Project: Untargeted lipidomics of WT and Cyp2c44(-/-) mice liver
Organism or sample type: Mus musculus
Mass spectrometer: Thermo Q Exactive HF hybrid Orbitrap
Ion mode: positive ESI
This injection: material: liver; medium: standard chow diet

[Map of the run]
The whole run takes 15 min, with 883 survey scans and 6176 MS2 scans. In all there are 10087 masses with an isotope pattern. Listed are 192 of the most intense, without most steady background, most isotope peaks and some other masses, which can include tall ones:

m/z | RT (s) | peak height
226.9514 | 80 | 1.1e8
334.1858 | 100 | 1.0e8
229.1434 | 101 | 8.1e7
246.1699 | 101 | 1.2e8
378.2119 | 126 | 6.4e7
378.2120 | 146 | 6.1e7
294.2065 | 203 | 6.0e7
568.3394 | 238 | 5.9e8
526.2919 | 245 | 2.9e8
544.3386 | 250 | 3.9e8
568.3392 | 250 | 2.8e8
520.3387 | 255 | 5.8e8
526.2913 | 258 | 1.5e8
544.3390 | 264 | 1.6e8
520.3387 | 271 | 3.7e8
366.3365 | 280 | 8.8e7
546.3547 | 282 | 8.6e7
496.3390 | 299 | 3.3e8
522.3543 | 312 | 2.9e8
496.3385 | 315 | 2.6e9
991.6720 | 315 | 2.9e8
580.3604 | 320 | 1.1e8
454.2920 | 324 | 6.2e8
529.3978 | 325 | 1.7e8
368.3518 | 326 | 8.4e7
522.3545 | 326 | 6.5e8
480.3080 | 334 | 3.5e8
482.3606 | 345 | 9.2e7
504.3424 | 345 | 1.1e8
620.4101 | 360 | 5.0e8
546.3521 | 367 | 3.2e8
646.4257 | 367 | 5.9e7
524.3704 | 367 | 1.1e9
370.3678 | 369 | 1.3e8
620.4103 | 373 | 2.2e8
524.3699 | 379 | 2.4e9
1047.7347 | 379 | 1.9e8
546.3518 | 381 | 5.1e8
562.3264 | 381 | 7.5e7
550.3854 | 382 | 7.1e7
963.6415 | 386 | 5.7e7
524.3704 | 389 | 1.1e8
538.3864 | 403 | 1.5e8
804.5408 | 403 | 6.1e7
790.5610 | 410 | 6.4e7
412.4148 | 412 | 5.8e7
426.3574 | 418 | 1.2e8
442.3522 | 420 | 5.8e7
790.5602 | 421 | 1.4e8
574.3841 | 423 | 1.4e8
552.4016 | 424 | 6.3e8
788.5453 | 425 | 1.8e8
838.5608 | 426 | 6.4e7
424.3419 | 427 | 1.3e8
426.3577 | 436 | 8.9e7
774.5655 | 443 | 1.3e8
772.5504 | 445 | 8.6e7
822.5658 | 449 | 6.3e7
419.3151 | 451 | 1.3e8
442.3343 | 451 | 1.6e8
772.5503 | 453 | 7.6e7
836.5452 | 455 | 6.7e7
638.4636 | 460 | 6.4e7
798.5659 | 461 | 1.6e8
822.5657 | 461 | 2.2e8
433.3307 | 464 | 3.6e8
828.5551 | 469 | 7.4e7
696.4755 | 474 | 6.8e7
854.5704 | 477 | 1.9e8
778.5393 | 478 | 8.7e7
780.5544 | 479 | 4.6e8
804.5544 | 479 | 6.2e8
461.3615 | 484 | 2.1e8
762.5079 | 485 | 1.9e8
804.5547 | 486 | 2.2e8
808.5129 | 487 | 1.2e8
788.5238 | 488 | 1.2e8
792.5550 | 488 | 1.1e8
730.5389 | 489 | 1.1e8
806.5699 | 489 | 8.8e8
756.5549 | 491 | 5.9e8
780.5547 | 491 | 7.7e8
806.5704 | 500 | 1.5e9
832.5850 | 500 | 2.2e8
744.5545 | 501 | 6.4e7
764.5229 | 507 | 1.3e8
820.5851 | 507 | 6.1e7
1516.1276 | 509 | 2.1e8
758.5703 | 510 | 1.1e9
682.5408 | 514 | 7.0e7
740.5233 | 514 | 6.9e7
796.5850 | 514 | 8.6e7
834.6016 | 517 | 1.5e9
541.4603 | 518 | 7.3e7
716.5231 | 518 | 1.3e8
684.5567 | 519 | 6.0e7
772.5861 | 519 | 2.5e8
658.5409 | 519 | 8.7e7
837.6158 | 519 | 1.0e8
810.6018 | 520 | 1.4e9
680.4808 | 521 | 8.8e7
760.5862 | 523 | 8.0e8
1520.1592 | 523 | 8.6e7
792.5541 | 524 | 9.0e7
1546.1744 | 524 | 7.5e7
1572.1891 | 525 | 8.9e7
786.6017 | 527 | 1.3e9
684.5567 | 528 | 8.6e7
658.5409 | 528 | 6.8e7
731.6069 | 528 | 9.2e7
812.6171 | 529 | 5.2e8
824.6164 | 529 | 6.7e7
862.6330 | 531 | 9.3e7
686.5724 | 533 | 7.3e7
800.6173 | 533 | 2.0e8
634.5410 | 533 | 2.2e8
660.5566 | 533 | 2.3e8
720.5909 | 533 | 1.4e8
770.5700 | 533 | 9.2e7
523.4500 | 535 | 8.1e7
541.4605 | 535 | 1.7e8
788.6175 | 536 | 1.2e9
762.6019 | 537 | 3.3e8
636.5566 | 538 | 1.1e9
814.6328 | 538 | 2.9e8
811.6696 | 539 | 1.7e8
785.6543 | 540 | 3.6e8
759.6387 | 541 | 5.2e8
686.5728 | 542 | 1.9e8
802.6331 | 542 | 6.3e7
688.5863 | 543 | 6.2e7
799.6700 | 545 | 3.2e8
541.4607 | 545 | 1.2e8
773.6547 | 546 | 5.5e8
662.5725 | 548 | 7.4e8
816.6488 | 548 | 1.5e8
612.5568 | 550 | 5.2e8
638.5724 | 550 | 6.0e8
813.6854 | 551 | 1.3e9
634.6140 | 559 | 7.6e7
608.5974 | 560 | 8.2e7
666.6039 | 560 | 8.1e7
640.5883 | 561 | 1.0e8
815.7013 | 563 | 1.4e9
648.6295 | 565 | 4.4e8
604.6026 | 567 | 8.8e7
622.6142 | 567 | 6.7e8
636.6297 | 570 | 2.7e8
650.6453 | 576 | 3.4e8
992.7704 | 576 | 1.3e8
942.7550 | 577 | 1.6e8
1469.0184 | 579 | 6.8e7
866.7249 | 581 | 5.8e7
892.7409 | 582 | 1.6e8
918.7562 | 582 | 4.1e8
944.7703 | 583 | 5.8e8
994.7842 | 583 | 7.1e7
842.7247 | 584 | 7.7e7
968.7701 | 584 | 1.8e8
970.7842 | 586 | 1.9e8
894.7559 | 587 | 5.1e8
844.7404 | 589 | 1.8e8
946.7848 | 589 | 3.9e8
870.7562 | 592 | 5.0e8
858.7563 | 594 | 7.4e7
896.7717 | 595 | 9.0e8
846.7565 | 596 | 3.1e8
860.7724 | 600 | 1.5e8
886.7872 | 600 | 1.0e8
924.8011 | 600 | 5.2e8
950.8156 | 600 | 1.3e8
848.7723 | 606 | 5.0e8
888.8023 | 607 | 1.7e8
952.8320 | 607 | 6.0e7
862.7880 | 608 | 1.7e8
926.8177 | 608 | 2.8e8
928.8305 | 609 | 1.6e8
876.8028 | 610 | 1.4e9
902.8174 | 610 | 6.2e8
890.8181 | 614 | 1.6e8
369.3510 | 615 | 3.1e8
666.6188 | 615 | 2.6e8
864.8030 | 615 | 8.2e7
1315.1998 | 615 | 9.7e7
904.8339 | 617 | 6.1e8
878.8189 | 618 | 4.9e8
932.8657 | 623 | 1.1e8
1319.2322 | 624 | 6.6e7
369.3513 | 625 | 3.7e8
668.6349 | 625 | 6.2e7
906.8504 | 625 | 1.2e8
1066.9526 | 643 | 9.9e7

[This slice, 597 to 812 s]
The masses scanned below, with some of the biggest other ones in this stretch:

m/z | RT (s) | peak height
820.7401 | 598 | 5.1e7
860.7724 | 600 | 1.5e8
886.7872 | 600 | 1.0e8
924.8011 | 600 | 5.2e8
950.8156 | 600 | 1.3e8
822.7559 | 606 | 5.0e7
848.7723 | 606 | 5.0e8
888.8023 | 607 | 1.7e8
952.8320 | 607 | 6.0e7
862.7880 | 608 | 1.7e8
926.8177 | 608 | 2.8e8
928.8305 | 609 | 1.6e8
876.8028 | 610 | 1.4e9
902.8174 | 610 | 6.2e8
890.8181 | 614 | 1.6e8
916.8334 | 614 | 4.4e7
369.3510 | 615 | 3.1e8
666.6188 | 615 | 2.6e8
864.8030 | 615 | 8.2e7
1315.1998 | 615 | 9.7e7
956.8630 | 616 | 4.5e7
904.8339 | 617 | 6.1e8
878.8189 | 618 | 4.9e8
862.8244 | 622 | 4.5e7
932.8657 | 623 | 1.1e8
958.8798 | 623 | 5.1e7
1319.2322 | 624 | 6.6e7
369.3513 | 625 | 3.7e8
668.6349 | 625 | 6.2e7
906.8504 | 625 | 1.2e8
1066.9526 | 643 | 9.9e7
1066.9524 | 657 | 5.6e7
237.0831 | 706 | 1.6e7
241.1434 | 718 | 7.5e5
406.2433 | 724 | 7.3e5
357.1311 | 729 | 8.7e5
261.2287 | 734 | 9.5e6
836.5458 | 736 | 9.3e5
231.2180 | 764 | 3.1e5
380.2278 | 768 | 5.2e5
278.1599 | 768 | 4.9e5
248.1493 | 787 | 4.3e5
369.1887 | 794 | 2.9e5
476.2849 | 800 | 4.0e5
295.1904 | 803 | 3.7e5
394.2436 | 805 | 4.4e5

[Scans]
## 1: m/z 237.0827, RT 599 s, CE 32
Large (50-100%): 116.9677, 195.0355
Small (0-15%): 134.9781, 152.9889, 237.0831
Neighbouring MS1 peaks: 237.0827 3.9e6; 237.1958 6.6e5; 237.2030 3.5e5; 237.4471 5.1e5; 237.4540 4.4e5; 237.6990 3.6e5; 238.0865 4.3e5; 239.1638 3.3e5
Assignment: Reads as inorganic or metal-containing ion.

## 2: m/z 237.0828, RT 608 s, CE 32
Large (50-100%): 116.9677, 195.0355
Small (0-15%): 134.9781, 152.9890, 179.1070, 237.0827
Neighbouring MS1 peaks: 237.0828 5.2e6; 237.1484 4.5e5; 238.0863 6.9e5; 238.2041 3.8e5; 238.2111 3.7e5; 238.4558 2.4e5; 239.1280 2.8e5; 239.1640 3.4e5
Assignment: Reads as inorganic or metal-containing ion.

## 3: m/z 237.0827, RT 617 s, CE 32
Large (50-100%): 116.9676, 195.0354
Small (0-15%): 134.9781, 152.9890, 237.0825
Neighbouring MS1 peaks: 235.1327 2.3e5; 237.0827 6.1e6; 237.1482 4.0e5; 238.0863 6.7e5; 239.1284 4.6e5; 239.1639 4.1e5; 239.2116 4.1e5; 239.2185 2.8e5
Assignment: Reads as inorganic or metal-containing ion.

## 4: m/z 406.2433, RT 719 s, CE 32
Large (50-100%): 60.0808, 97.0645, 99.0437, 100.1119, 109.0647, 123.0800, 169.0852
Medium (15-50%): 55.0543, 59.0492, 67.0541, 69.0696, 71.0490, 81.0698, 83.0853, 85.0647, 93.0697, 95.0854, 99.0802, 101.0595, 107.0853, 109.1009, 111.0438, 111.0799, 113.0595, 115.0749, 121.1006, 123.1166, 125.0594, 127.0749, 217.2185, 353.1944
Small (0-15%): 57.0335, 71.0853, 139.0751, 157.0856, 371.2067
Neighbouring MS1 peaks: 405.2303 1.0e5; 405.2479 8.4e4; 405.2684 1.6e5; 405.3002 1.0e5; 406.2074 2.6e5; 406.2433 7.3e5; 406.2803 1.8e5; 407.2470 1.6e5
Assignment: Composition C19H36NO8+; not identified further.
Peaks:
  m/z 55.0543 C4H7+
  m/z 57.0335 C3H5O+
  m/z 59.0492 C3H7O+
  m/z 67.0541 C5H7+
  m/z 69.0696 C5H9+
  m/z 71.0490 C4H7O+
  m/z 71.0853 C5H11+
  m/z 81.0698 C6H9+
  m/z 83.0853 C6H11+
  m/z 85.0647 C5H9O+
  m/z 93.0697 C7H9+
  m/z 95.0854 C7H11+
  m/z 97.0645 C6H9O+
  m/z 99.0437 C5H7O2+
  m/z 99.0802 C6H11O+
  m/z 101.0595 C5H9O2+
  m/z 107.0853 C8H11+
  m/z 109.0647 C7H9O+
  m/z 109.1009 C8H13+
  m/z 111.0438 C6H7O2+
  m/z 111.0799 C7H11O+
  m/z 113.0595 C6H9O2+
  m/z 115.0749 C6H11O2+
  m/z 125.0594 C7H9O2+
  m/z 127.0749 C7H11O2+
  m/z 139.0751 C8H11O2+
  m/z 157.0856 C8H13O3+
  m/z 169.0852 C9H13O3+
  m/z 353.1944 C19H29O6+
  m/z 371.2067 C19H31O7+

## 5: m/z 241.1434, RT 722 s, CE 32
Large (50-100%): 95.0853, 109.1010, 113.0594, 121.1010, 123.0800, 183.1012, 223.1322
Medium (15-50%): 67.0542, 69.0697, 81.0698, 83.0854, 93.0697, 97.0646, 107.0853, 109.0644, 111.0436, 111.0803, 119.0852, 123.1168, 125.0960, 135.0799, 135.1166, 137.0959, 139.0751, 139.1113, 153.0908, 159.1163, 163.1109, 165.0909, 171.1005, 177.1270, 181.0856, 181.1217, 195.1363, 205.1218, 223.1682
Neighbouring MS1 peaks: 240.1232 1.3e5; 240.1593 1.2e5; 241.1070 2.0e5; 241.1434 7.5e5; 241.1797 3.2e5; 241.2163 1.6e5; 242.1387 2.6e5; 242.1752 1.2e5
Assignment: Composition C13H21O4+; not identified further.
Peaks:
  m/z 67.0542 C5H7+
  m/z 69.0697 C5H9+
  m/z 81.0698 C6H9+
  m/z 83.0854 C6H11+
  m/z 93.0697 C7H9+
  m/z 95.0853 C7H11+
  m/z 97.0646 C6H9O+
  m/z 107.0853 C8H11+
  m/z 109.0644 C7H9O+
  m/z 109.1010 C8H13+
  m/z 111.0436 C6H7O2+
  m/z 111.0803 C7H11O+
  m/z 113.0594 C6H9O2+
  m/z 119.0852 C9H11+
  m/z 125.0960 C8H13O+
  m/z 135.0799 C9H11O+
  m/z 135.1166 C10H15+
  m/z 137.0959 C9H13O+
  m/z 139.0751 C8H11O2+
  m/z 139.1113 C9H15O+
  m/z 153.0908 C9H13O2+
  m/z 159.1163 C12H15+
  m/z 163.1109 C11H15O+
  m/z 165.0909 C10H13O2+
  m/z 171.1005 C9H15O3+
  m/z 177.1270 C12H17O+
  m/z 181.0856 C10H13O3+
  m/z 181.1217 C11H17O2+
  m/z 183.1012 C10H15O3+
  m/z 205.1218 C13H17O2+
  m/z 223.1322 C13H19O3+

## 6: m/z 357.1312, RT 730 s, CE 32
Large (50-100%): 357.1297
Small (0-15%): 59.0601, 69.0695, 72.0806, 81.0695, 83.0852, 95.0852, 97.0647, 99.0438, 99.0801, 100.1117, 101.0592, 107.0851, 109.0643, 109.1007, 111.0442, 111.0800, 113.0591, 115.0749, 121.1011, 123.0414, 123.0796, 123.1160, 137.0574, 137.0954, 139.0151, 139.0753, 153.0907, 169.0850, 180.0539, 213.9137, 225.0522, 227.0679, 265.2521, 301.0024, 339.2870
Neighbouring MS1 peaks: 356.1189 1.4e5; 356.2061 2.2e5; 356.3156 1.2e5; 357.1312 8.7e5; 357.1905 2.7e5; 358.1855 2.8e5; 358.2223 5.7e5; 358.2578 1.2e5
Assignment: Tentative composition C18H22NaO6+.
Peaks:
  m/z 69.0695 C5H9+
  m/z 81.0695 C6H9+
  m/z 83.0852 C6H11+
  m/z 95.0852 C7H11+
  m/z 97.0647 C6H9O+
  m/z 99.0438 C5H7O2+
  m/z 99.0801 C6H11O+
  m/z 101.0592 C5H9O2+
  m/z 107.0851 C8H11+
  m/z 109.0643 C7H9O+
  m/z 109.1007 C8H13+
  m/z 111.0442 C6H7O2+
  m/z 111.0800 C7H11O+
  m/z 113.0591 C6H9O2+
  m/z 115.0749 C6H11O2+
  m/z 123.0414 C5H8NaO2+
  m/z 137.0574 C6H10NaO2+
  m/z 137.0954 C9H13O+
  m/z 139.0753 C8H11O2+
  m/z 153.0907 C9H13O2+
  m/z 169.0850 C9H13O3+
  m/z 180.0539 C11H9NaO+•
  m/z 225.0522 C12H10NaO3+
  m/z 227.0679 C12H12NaO3+
  m/z 357.1297 C18H22NaO6+ precursor

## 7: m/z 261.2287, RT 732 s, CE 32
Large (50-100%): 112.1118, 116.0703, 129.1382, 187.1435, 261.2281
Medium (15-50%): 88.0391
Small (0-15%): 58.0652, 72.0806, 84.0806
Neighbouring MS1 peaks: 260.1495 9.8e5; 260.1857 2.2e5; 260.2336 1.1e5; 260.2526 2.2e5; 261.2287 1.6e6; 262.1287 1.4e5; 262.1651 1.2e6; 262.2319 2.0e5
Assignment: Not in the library, but it fragments like N1-acetylspermine (CC(=O)NCCCNCCCCNCCCN) offset by +15.9949 = +O. 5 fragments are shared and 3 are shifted. Formula C12H28N4O2, [M+H]+. Probably an extra oxygen (hydroxylated or oxidized form); the site is not known. Treat the relationship as a lead only.
Peaks:
  m/z 58.0652 C3H8N+
  m/z 72.0806 C4H10N+
  m/z 84.0806 C5H10N+
  m/z 88.0391 C3H6NO2+
  m/z 112.1118 C7H14N+
  m/z 116.0703 C5H10NO2+
  m/z 129.1382 C7H17N2+
  m/z 187.1435 C9H19N2O2+
  m/z 261.2281 C12H29N4O2+ precursor

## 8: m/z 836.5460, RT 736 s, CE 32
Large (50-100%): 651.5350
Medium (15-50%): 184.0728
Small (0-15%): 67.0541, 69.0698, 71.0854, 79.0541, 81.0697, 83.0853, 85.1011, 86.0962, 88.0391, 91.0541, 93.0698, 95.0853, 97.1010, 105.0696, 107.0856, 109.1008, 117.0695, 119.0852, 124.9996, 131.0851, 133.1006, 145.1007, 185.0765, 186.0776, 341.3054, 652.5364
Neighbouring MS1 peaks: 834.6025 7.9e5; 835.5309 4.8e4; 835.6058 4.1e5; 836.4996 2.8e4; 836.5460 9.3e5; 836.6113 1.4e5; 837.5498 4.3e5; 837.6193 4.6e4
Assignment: Lipid: PS 40:6 (C46H78NO10P, [M+H]+).
Peaks:
  m/z 67.0541 C5H7+
  m/z 71.0854 C5H11+
  m/z 79.0541 C6H7+
  m/z 81.0697 C6H9+
  m/z 85.1011 C6H13+
  m/z 91.0541 C7H7+
  m/z 93.0698 C7H9+
  m/z 95.0853 C7H11+
  m/z 105.0696 C8H9+
  m/z 109.1008 C8H13+
  m/z 117.0695 C9H9+
  m/z 131.0851 C10H11+
  m/z 341.3054 C21H41O3+

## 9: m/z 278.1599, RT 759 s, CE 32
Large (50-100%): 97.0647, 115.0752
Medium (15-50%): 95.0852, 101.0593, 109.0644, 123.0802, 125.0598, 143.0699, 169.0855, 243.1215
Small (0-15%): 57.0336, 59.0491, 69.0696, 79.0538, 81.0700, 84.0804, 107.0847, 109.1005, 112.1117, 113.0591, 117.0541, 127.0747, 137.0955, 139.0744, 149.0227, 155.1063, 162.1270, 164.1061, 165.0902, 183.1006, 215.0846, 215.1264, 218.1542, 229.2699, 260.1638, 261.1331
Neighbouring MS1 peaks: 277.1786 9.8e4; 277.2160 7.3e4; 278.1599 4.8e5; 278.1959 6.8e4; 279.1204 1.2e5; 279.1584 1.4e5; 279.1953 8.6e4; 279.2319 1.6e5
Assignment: Likely formula C12H20O6 ([M+NH4]+, ion C12H24NO6+).
Peaks:
  m/z 57.0336 C3H5O+
  m/z 59.0491 C3H7O+
  m/z 69.0696 C5H9+
  m/z 79.0538 C6H7+
  m/z 81.0700 C6H9+
  m/z 95.0852 C7H11+
  m/z 97.0647 C6H9O+
  m/z 101.0593 C5H9O2+
  m/z 107.0847 C8H11+
  m/z 109.0644 C7H9O+
  m/z 109.1005 C8H13+
  m/z 113.0591 C6H9O2+
  m/z 115.0752 C6H11O2+
  m/z 117.0541 C5H9O3+
  m/z 125.0598 C7H9O2+
  m/z 127.0747 C7H11O2+
  m/z 137.0955 C9H13O+
  m/z 139.0744 C8H11O2+
  m/z 143.0699 C7H11O3+
  m/z 149.0227 C8H5O3+
  m/z 155.1063 C9H15O2+
  m/z 162.1270 C11H16N+
  m/z 164.1061 C10H14NO+
  m/z 165.0902 C10H13O2+
  m/z 169.0855 C9H13O3+
  m/z 183.1006 C10H15O3+
  m/z 215.1264 C11H19O4+
  m/z 243.1215 C12H19O5+
  m/z 261.1331 C12H21O6+

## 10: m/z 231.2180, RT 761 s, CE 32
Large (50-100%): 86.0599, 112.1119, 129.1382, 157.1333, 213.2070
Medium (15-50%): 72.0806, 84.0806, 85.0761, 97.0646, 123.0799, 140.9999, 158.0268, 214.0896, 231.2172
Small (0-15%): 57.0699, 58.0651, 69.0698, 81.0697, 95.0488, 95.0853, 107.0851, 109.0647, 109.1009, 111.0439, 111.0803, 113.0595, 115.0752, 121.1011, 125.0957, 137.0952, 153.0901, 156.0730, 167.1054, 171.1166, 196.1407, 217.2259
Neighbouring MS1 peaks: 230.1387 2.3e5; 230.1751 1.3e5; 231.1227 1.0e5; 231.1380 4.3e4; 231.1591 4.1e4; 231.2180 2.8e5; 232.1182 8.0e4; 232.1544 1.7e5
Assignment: Likely formula C11H26N4O ([M+H]+, ion C11H27N4O+).
Candidates for C11H26N4O [M+H]+, with the chance of each:
  17% N-[3-[4-(3-aminopropylamino)butylamino]propyl]formamide, NCCCNCCCCNCCCNC=O (in silico)
  8% N-[2-[4-(3-aminopropylamino)butylamino]ethyl]acetamide, CC(=O)NCCNCCCCNCCCN
  75% none of these
Peaks:
  m/z 57.0699 C4H9+
  m/z 58.0651 C3H8N+
  m/z 69.0698 C5H9+
  m/z 72.0806 C4H10N+
  m/z 81.0697 C6H9+
  m/z 84.0806 C5H10N+
  m/z 85.0761 C4H9N2+
  m/z 86.0599 C4H8NO+
  m/z 95.0488 C6H7O+
  m/z 95.0853 C7H11+
  m/z 97.0646 C6H9O+
  m/z 107.0851 C8H11+
  m/z 109.0647 C7H9O+
  m/z 109.1009 C8H13+
  m/z 111.0803 C7H11O+
  m/z 112.1119 C7H14N+
  m/z 125.0957 C8H13O+
  m/z 129.1382 C7H17N2+
  m/z 157.1333 C8H17N2O+
  m/z 213.2070 C11H25N4+
  m/z 231.2172 C11H27N4O+ precursor

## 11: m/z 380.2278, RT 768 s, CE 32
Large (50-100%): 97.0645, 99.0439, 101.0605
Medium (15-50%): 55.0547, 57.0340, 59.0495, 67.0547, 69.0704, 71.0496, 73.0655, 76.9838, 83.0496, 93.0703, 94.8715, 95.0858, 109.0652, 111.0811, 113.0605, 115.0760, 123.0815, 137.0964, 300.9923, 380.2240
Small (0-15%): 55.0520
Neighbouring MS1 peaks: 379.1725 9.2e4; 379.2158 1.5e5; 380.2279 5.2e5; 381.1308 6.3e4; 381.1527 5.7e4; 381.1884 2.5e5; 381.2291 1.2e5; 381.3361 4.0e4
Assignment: Likely formula C17H30O8 ([M+NH4]+, ion C17H34NO8+).
Peaks:
  m/z 55.0547 C4H7+
  m/z 57.0340 C3H5O+
  m/z 59.0495 C3H7O+
  m/z 67.0547 C5H7+
  m/z 69.0704 C5H9+
  m/z 71.0496 C4H7O+
  m/z 73.0655 C4H9O+
  m/z 83.0496 C5H7O+
  m/z 93.0703 C7H9+
  m/z 95.0858 C7H11+
  m/z 97.0645 C6H9O+
  m/z 99.0439 C5H7O2+
  m/z 101.0605 C5H9O2+
  m/z 109.0652 C7H9O+
  m/z 111.0811 C7H11O+
  m/z 113.0605 C6H9O2+
  m/z 115.0760 C6H11O2+
  m/z 137.0964 C9H13O+
  m/z 380.2240 C17H34NO8+ precursor

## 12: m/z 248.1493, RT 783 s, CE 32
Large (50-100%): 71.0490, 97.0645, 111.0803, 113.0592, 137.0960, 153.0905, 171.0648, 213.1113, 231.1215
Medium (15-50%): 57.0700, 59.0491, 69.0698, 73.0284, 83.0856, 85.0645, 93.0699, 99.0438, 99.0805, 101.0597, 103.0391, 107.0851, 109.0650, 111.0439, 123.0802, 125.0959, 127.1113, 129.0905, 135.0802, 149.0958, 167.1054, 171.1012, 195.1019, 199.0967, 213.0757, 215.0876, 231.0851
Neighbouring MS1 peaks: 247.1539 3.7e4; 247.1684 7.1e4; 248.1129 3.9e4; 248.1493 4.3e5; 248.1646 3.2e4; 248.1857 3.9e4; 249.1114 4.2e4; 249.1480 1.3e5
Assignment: Likely formula C11H18O5 ([M+NH4]+, ion C11H22NO5+).
Peaks:
  m/z 57.0700 C4H9+
  m/z 59.0491 C3H7O+
  m/z 69.0698 C5H9+
  m/z 71.0490 C4H7O+
  m/z 73.0284 C3H5O2+
  m/z 83.0856 C6H11+
  m/z 85.0645 C5H9O+
  m/z 93.0699 C7H9+
  m/z 97.0645 C6H9O+
  m/z 99.0438 C5H7O2+
  m/z 99.0805 C6H11O+
  m/z 101.0597 C5H9O2+
  m/z 103.0391 C4H7O3+
  m/z 107.0851 C8H11+
  m/z 109.0650 C7H9O+
  m/z 111.0439 C6H7O2+
  m/z 111.0803 C7H11O+
  m/z 113.0592 C6H9O2+
  m/z 125.0959 C8H13O+
  m/z 127.1113 C8H15O+
  m/z 129.0905 C7H13O2+
  m/z 135.0802 C9H11O+
  m/z 137.0960 C9H13O+
  m/z 149.0958 C10H13O+
  m/z 153.0905 C9H13O2+
  m/z 167.1054 C10H15O2+
  m/z 171.0648 C8H11O4+
  m/z 171.1012 C9H15O3+
  m/z 195.1019 C11H15O3+
  m/z 199.0967 C10H15O4+
  m/z 213.1113 C11H17O4+
  m/z 231.1215 C11H19O5+

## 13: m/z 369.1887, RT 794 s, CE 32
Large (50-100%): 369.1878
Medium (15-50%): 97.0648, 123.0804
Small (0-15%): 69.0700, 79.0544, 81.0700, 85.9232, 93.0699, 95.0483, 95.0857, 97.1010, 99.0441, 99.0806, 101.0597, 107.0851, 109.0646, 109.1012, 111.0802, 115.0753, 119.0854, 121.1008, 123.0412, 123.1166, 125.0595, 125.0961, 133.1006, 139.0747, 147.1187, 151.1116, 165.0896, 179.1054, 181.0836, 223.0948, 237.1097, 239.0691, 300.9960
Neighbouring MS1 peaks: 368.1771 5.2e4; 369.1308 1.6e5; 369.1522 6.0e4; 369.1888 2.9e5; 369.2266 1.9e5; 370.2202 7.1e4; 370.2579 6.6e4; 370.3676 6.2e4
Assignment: By mass alone: 133.1006 C10H13+, 119.0854 C9H11+, 109.1012 C8H13+, 107.0851 C8H11+, 99.0806 C6H11O+, 97.1010 C7H13+, 95.0857 C7H11+, 93.0699 C7H9+, 81.0700 C6H9+, 79.0544 C6H7+, 69.0700 C5H9+. Formula candidates: C17H30NaO7+ 0.10. The spectrum may be mixed.

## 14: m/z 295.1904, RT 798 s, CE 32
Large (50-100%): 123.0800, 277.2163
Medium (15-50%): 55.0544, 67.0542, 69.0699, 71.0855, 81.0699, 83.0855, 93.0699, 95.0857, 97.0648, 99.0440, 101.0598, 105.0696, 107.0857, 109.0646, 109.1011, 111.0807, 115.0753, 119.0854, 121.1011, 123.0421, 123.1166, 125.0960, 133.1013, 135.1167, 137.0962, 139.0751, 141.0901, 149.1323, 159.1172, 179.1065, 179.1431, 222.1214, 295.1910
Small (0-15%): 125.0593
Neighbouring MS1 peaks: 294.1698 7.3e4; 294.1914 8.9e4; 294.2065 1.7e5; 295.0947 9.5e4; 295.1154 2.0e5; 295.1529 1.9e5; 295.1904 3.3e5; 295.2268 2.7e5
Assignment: Composition C17H27O4+; not identified further.
Peaks:
  m/z 55.0544 C4H7+
  m/z 67.0542 C5H7+
  m/z 69.0699 C5H9+
  m/z 71.0855 C5H11+
  m/z 81.0699 C6H9+
  m/z 83.0855 C6H11+
  m/z 93.0699 C7H9+
  m/z 95.0857 C7H11+
  m/z 97.0648 C6H9O+
  m/z 99.0440 C5H7O2+
  m/z 101.0598 C5H9O2+
  m/z 105.0696 C8H9+
  m/z 107.0857 C8H11+
  m/z 109.0646 C7H9O+
  m/z 109.1011 C8H13+
  m/z 111.0807 C7H11O+
  m/z 115.0753 C6H11O2+
  m/z 119.0854 C9H11+
  m/z 125.0593 C7H9O2+
  m/z 125.0960 C8H13O+
  m/z 133.1013 C10H13+
  m/z 135.1167 C10H15+
  m/z 137.0962 C9H13O+
  m/z 139.0751 C8H11O2+
  m/z 141.0901 C8H13O2+
  m/z 149.1323 C11H17+
  m/z 159.1172 C12H15+
  m/z 179.1065 C11H15O2+
  m/z 179.1431 C12H19O+
  m/z 295.1910 C17H27O4+ precursor

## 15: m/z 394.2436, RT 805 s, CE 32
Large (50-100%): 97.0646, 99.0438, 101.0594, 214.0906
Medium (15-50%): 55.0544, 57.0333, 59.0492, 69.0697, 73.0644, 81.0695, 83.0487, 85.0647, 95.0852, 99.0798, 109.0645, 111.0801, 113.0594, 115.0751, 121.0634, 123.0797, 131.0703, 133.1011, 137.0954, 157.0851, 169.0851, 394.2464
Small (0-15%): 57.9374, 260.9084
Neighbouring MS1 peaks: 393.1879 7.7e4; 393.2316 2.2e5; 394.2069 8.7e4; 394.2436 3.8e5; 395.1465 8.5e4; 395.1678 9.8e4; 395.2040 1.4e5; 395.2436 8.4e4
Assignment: Composition C18H36NO8+; not identified further.
Peaks:
  m/z 55.0544 C4H7+
  m/z 57.0333 C3H5O+
  m/z 59.0492 C3H7O+
  m/z 69.0697 C5H9+
  m/z 73.0644 C4H9O+
  m/z 81.0695 C6H9+
  m/z 83.0487 C5H7O+
  m/z 85.0647 C5H9O+
  m/z 95.0852 C7H11+
  m/z 97.0646 C6H9O+
  m/z 99.0438 C5H7O2+
  m/z 99.0798 C6H11O+
  m/z 101.0594 C5H9O2+
  m/z 109.0645 C7H9O+
  m/z 111.0801 C7H11O+
  m/z 113.0594 C6H9O2+
  m/z 115.0751 C6H11O2+
  m/z 131.0703 C6H11O3+
  m/z 133.1011 C10H13+
  m/z 137.0954 C9H13O+
  m/z 157.0851 C8H13O3+
  m/z 169.0851 C9H13O3+
  m/z 214.0906 C6H16NO7+
  m/z 394.2464 C18H36NO8+ precursor

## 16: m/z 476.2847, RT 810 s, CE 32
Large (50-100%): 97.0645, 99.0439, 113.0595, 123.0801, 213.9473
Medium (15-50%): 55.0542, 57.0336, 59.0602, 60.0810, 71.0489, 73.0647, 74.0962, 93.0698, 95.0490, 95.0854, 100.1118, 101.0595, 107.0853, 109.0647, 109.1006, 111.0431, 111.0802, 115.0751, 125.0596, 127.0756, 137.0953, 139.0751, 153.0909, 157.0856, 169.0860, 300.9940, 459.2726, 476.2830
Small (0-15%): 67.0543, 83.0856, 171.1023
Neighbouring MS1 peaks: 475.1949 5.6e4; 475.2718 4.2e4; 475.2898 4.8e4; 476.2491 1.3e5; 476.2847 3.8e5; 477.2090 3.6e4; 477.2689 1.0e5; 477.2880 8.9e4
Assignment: Tentative composition C23H42NO9+.
Peaks:
  m/z 55.0542 C4H7+
  m/z 57.0336 C3H5O+
  m/z 67.0543 C5H7+
  m/z 71.0489 C4H7O+
  m/z 73.0647 C4H9O+
  m/z 83.0856 C6H11+
  m/z 93.0698 C7H9+
  m/z 95.0490 C6H7O+
  m/z 95.0854 C7H11+
  m/z 97.0645 C6H9O+
  m/z 99.0439 C5H7O2+
  m/z 101.0595 C5H9O2+
  m/z 107.0853 C8H11+
  m/z 109.0647 C7H9O+
  m/z 109.1006 C8H13+
  m/z 111.0431 C6H7O2+
  m/z 111.0802 C7H11O+
  m/z 113.0595 C6H9O2+
  m/z 115.0751 C6H11O2+
  m/z 125.0596 C7H9O2+
  m/z 127.0756 C7H11O2+
  m/z 137.0953 C9H13O+
  m/z 139.0751 C8H11O2+
  m/z 153.0909 C9H13O2+
  m/z 157.0856 C8H13O3+
  m/z 169.0860 C9H13O3+
  m/z 171.1023 C9H15O3+
  m/z 476.2830 C23H42NO9+ precursor

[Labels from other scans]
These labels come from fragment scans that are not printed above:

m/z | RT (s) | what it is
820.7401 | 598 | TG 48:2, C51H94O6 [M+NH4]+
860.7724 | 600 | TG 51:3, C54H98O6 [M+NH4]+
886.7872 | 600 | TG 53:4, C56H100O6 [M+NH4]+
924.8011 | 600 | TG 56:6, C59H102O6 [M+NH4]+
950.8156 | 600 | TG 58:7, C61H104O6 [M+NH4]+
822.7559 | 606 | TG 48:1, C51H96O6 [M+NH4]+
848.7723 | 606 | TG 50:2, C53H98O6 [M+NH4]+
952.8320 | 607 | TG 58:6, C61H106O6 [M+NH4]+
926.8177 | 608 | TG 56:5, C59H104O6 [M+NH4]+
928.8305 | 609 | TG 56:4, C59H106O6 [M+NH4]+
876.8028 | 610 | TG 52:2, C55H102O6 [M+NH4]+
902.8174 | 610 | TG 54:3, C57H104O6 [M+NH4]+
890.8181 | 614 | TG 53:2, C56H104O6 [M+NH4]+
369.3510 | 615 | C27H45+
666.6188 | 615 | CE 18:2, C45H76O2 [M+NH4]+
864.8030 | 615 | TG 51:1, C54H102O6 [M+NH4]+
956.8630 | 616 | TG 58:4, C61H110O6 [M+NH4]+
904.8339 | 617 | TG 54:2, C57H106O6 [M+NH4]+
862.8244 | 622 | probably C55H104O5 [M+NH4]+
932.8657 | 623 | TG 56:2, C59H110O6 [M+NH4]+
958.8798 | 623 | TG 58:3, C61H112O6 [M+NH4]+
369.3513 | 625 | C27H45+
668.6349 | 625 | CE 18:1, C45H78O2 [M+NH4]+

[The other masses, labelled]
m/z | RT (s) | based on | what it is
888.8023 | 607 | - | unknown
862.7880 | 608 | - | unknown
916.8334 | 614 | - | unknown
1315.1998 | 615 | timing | probably [2M+NH4]+ of the molecule that gives 666.6188 (CE 18:2)
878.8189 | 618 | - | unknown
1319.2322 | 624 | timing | probably [2M+NH4]+ of the molecule that gives 668.6349 (CE 18:1)
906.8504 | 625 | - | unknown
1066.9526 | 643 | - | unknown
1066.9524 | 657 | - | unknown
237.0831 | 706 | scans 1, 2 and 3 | probably an inorganic or metal-containing ion
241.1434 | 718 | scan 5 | C13H21O4+
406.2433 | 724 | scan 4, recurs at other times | C19H36NO8+ (perhaps background, or a peak's tail)
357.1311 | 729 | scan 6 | tentatively C18H22NaO6+
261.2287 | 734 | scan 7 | probably C12H28N4O2 [M+H]+
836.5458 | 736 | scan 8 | PS 40:6, C46H78NO10P [M+H]+
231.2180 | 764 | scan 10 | probably C11H26N4O [M+H]+
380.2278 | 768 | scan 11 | probably C17H30O8 [M+NH4]+
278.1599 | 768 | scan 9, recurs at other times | probably C12H20O6 [M+NH4]+ (perhaps background, or a peak's tail)
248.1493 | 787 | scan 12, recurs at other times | probably C11H18O5 [M+NH4]+ (perhaps background, or a peak's tail)
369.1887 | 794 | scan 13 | unknown
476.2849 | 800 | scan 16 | tentatively C23H42NO9+
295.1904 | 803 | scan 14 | C17H27O4+
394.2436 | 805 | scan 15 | C18H36NO8+

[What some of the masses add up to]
- At 615 s, 2 masses probably come from one molecule, CE 18:2 (C45H76O2): 666.6188 [M+NH4]+ and 1315.1998 [2M+NH4]+.
- At 625 s, 2 masses probably come from one molecule, CE 18:1 (C45H78O2): 668.6349 [M+NH4]+ and 1319.2322 [2M+NH4]+.